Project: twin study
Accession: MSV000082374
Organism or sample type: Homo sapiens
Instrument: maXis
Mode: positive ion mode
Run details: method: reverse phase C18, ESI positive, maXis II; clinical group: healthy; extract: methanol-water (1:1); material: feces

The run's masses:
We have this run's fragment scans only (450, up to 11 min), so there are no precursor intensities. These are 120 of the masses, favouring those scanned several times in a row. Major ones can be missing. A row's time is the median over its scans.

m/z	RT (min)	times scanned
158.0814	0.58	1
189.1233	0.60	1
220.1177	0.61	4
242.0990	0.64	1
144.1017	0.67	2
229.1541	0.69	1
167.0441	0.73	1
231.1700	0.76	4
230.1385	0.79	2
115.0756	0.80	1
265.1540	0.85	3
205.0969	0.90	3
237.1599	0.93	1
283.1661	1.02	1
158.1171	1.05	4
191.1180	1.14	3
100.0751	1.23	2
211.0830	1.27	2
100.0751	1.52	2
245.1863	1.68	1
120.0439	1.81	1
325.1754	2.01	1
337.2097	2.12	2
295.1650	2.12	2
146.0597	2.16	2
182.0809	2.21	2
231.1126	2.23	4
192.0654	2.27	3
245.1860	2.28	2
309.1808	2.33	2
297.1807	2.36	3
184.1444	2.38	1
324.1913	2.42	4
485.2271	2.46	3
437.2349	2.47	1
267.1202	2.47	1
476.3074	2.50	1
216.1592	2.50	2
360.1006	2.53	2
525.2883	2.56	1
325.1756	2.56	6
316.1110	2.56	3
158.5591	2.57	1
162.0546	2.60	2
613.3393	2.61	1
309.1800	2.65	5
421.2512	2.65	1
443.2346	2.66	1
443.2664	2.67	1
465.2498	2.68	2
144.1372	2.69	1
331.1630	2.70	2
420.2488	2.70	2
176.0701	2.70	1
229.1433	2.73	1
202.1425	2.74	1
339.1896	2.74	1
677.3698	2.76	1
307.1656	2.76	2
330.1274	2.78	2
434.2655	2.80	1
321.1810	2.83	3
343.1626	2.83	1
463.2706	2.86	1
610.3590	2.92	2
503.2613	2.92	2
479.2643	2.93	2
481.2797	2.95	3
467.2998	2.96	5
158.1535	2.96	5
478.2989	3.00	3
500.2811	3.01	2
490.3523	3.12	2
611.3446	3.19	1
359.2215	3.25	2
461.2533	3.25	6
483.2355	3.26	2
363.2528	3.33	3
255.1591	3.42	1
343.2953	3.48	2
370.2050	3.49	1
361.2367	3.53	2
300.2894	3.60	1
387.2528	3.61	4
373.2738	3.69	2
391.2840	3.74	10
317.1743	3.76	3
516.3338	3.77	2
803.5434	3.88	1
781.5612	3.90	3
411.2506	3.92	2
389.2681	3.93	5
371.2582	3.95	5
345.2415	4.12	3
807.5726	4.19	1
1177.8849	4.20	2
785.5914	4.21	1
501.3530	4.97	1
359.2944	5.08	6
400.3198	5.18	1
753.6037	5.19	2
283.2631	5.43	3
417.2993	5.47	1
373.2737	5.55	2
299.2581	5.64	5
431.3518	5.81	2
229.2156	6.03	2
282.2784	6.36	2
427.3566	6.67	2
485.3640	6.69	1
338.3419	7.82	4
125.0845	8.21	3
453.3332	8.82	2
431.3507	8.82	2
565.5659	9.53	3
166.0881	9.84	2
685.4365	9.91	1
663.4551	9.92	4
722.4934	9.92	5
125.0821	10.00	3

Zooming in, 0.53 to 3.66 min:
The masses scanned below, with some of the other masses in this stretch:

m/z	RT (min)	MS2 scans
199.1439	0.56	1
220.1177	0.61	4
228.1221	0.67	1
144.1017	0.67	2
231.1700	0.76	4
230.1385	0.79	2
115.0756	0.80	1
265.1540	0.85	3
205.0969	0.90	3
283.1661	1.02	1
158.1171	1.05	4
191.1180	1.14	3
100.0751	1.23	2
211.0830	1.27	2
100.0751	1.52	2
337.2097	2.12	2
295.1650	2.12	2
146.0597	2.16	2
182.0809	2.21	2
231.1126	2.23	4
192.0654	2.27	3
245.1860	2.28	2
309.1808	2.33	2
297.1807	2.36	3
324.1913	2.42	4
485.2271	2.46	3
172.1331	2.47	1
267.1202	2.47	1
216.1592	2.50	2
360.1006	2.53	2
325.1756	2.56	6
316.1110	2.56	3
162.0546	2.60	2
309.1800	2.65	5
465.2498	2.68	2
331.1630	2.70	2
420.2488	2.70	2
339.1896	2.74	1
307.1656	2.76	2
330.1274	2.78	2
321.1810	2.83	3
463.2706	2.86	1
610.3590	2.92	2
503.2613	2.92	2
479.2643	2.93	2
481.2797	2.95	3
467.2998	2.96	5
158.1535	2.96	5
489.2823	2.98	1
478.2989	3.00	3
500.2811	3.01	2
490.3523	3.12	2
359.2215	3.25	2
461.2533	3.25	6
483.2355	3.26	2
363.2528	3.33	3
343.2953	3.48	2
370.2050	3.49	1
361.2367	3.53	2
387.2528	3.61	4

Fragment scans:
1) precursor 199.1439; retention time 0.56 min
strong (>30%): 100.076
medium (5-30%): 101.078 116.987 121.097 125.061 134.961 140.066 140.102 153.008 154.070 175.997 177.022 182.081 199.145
Ion formula probably C10H19N2O2+. Confidence 0.75.
Annotated peaks: 100.076 = C5H10NO+ (loss of C5H9NO); 121.097 = C4H13N2O2+ (loss of C6H6); 199.145 = precursor

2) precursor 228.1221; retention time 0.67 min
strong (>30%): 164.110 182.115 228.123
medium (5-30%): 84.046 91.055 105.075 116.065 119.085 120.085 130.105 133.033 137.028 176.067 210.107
Ion formula probably C11H18NO4+.

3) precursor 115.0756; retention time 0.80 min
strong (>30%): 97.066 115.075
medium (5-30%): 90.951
Ion formula probably C6H11O2+. This scan alone may not settle the call.

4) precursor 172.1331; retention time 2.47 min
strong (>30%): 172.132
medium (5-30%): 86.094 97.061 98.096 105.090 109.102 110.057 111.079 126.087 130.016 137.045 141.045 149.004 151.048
Likely formula C9H17NO2 ([M+H]+, ion C9H18NO2+).

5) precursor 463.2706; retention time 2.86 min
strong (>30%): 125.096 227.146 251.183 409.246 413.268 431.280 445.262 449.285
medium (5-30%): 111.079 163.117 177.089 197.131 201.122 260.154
Not annotated.

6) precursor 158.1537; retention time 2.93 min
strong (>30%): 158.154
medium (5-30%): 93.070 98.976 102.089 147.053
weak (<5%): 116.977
Ion formula C9H20NO+; adduct and structure open. This scan alone may not settle the call.

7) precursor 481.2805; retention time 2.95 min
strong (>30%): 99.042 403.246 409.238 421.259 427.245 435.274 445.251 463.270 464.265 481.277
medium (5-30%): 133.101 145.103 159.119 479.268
Neutral losses: H2O to 463.270, CH2O2 to 435.274, C2H4O2 to 421.259. Low-mass fragments fit 133.101 C10H13+.

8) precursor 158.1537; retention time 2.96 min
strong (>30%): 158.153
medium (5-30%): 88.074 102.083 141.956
Ion formula C9H20NO+; adduct and structure open. This scan alone may not settle the call.

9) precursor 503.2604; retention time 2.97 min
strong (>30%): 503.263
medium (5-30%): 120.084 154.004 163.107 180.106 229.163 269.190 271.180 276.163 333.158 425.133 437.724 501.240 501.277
Ion formula probably C26H40NaO8+. This ion alone may not settle the call.

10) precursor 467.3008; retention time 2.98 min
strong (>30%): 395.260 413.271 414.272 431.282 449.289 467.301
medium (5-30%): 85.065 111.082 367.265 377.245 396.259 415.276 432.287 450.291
Ion formula probably C26H43O7+. This scan alone may not settle the call.

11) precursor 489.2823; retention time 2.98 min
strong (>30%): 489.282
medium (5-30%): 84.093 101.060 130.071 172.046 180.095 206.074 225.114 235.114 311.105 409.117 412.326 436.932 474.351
Ion formula probably C26H42NaO7+. This ion alone may not settle the call.

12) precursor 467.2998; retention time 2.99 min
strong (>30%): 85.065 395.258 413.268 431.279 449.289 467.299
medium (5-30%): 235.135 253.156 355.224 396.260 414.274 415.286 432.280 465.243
Ion formula probably C26H43O7+. This scan alone may not settle the call. Confidence 0.81.
Annotated peaks: 85.065 = C5H9O+; 355.224 = C23H31O3+; 395.258 = C26H35O3+; 413.268 = C26H37O4+ (loss of 3 H2O); 414.274 = C26H38O4+•; 431.279 = C26H39O5+ (loss of 2 H2O); 449.289 = C26H41O6+ (loss of H2O); 467.299 = precursor

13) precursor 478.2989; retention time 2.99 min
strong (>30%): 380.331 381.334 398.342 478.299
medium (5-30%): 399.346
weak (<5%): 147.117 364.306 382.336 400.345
Ion formula probably C27H44NO4S+. Confidence 0.63. Class: Steroids and steroid derivatives.
Annotated peaks: 380.331 = C27H42N+ (loss of H2O4S); 398.342 = C27H44NO+ (loss of SO3); 478.299 = precursor

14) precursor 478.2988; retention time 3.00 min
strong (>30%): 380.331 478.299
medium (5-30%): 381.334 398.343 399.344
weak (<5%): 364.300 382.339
Ion formula probably C27H44NO4S+. Confidence 0.63. Class: Steroids and steroid derivatives.
Annotated peaks: 380.331 = C27H42N+ (loss of H2O4S); 478.299 = precursor

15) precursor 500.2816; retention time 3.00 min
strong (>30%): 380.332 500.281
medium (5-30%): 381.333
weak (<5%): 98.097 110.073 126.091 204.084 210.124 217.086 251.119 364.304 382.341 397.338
Ion formula probably C27H43NNaO4S+.

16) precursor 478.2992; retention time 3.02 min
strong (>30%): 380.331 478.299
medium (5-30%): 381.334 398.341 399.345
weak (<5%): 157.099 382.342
Ion formula probably C27H44NO4S+. Confidence 0.63. Class: Steroids and steroid derivatives.
Annotated peaks: 380.331 = C27H42N+ (loss of H2O4S); 398.341 = C27H44NO+ (loss of SO3); 478.299 = precursor

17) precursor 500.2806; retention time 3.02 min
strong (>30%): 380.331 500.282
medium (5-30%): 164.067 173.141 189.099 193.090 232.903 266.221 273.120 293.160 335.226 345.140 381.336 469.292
Ion formula probably C27H43NNaO4S+. This ion alone may not settle the call.

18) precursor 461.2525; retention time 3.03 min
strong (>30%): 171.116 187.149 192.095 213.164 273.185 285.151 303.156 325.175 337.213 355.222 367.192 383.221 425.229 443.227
Ion formula probably C26H37O7+. This scan alone may not settle the call.

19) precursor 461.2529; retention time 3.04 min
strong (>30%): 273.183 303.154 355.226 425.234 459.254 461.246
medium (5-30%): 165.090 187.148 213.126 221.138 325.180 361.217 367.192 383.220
Ion formula probably C26H37O7+.

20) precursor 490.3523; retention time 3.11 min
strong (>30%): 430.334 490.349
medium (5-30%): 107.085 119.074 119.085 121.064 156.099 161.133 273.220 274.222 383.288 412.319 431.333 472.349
Ion formula probably C29H48NO5+.

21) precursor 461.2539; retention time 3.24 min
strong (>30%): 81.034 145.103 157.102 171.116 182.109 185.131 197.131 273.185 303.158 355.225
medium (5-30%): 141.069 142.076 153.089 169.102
Ion formula probably C26H37O7+. Confidence 0.78.
Annotated peaks: 81.034 = C5H5O+; 141.069 = C11H9+; 171.116 = C13H15+; 182.109 = C14H14+•; 185.131 = C14H17+; 197.131 = C15H17+; 273.185 = C18H25O2+; 303.158 = C18H23O4+; 355.225 = C23H31O3+
Chance of each structure for C26H36O7 [M+H]+: waixenicin A, C=C1CCC=C(C)CCC2C(C(CC=C(C)COC(C)=O)OC(C)=O)=COC(OC(C)=O)C12: 0.14; something else: 0.86

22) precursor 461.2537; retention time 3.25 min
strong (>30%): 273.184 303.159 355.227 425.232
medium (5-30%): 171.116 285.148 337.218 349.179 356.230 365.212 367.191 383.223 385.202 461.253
Likely formula C26H36O7 ([M+H]+, ion C26H37O7+). Confidence 0.88.
Annotated peaks: 171.116 = C13H15+; 273.184 = C18H25O2+; 285.148 = C18H21O3+; 303.159 = C18H23O4+; 349.179 = C23H25O3+; 355.227 = C23H31O3+; 367.191 = C23H27O4+; 425.232 = C26H33O5+ (loss of 2 H2O); 461.253 = precursor

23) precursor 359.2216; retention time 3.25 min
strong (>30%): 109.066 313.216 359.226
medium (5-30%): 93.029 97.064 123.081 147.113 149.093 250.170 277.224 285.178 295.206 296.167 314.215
Neutral losses: CH2O2 to 313.216, CH2O2 + H2O to 295.206. Low-mass fragments fit 123.081 C8H11O+.

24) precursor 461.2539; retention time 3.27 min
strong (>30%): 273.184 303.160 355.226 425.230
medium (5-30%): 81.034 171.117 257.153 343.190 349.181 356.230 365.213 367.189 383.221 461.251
Likely formula C26H36O7 ([M+H]+, ion C26H37O7+). Confidence 0.87.
Annotated peaks: 81.034 = C5H5O+; 171.117 = C13H15+; 257.153 = C17H21O2+; 273.184 = C18H25O2+; 343.190 = C21H27O4+; 349.181 = C23H25O3+; 355.226 = C23H31O3+; 367.189 = C23H27O4+; 383.221 = C24H31O4+ (loss of C2H6O3); 425.230 = C26H33O5+ (loss of 2 H2O); 461.251 = precursor

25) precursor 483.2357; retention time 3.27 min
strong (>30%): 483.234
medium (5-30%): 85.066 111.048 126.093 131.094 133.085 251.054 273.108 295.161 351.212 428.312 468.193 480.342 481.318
Elutes with scan 22, and the two masses fit one molecule, C26H36O7, as [M+H]+ there and [M+Na]+ here. That would make the ion C26H36NaO7+.

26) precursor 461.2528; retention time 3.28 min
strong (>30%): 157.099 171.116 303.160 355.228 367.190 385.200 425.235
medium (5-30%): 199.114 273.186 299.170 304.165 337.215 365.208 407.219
Ion formula probably C26H37O7+. This scan alone may not settle the call.

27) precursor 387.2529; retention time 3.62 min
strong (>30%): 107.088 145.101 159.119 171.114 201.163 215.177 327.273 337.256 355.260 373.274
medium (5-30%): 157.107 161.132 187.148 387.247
Ion formula probably C24H35O4+. Much of the strong signal is not assigned to this ion.

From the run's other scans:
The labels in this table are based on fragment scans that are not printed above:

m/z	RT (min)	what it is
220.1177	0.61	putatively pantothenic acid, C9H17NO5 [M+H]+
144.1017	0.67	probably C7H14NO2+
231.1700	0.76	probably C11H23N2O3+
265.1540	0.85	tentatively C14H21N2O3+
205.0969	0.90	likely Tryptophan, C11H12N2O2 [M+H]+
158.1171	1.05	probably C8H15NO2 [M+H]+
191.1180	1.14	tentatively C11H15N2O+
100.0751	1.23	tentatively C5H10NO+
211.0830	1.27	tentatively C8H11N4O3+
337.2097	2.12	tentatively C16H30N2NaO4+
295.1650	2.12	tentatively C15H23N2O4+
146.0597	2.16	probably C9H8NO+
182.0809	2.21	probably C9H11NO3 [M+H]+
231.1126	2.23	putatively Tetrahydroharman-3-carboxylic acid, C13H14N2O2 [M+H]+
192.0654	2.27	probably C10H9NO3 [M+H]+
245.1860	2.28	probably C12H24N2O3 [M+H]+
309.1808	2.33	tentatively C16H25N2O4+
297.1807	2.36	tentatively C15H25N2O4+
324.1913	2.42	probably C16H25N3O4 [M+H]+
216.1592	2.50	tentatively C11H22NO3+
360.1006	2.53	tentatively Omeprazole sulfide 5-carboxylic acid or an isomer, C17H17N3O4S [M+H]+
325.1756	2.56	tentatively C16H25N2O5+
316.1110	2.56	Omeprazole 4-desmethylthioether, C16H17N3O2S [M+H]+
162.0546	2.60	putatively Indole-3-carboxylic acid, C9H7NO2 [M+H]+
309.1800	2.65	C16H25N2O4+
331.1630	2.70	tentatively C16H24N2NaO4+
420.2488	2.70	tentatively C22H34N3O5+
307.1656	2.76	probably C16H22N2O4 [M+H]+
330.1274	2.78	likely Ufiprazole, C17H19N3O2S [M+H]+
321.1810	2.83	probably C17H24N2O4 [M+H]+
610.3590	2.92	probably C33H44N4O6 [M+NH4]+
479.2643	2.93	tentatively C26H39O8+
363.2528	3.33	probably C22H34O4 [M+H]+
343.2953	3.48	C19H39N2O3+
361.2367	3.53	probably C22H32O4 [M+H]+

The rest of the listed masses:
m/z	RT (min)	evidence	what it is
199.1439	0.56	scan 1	tentatively C10H19N2O2+
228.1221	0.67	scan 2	tentatively C11H18NO4+
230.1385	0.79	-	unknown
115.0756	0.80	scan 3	tentatively C6H11O2+
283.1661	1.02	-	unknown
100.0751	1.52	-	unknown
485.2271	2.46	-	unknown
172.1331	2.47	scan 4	probably C9H17NO2 [M+H]+
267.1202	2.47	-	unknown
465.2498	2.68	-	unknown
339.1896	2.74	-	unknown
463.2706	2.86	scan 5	unknown
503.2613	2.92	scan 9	tentatively C26H40NaO8+
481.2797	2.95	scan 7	unknown
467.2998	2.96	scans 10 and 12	tentatively C26H43O7+
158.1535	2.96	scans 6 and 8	probably C9H20NO+
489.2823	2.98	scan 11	tentatively C26H42NaO7+
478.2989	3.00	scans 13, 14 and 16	tentatively C27H44NO4S+
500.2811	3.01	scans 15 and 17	tentatively C27H43NNaO4S+
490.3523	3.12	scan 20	tentatively C29H48NO5+
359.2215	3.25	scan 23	unknown
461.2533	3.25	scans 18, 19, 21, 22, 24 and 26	probably C26H36O7 [M+H]+
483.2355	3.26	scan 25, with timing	probably [M+Na]+ of the molecule that gives 461.2533 (C26H36O7)
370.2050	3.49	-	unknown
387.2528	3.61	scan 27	tentatively C24H35O4+ (the spectrum may be mixed)

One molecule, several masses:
- At 3.25 min, 2 masses probably come from one molecule, C26H36O7: 461.2533 [M+H]+ and 483.2355 [M+Na]+.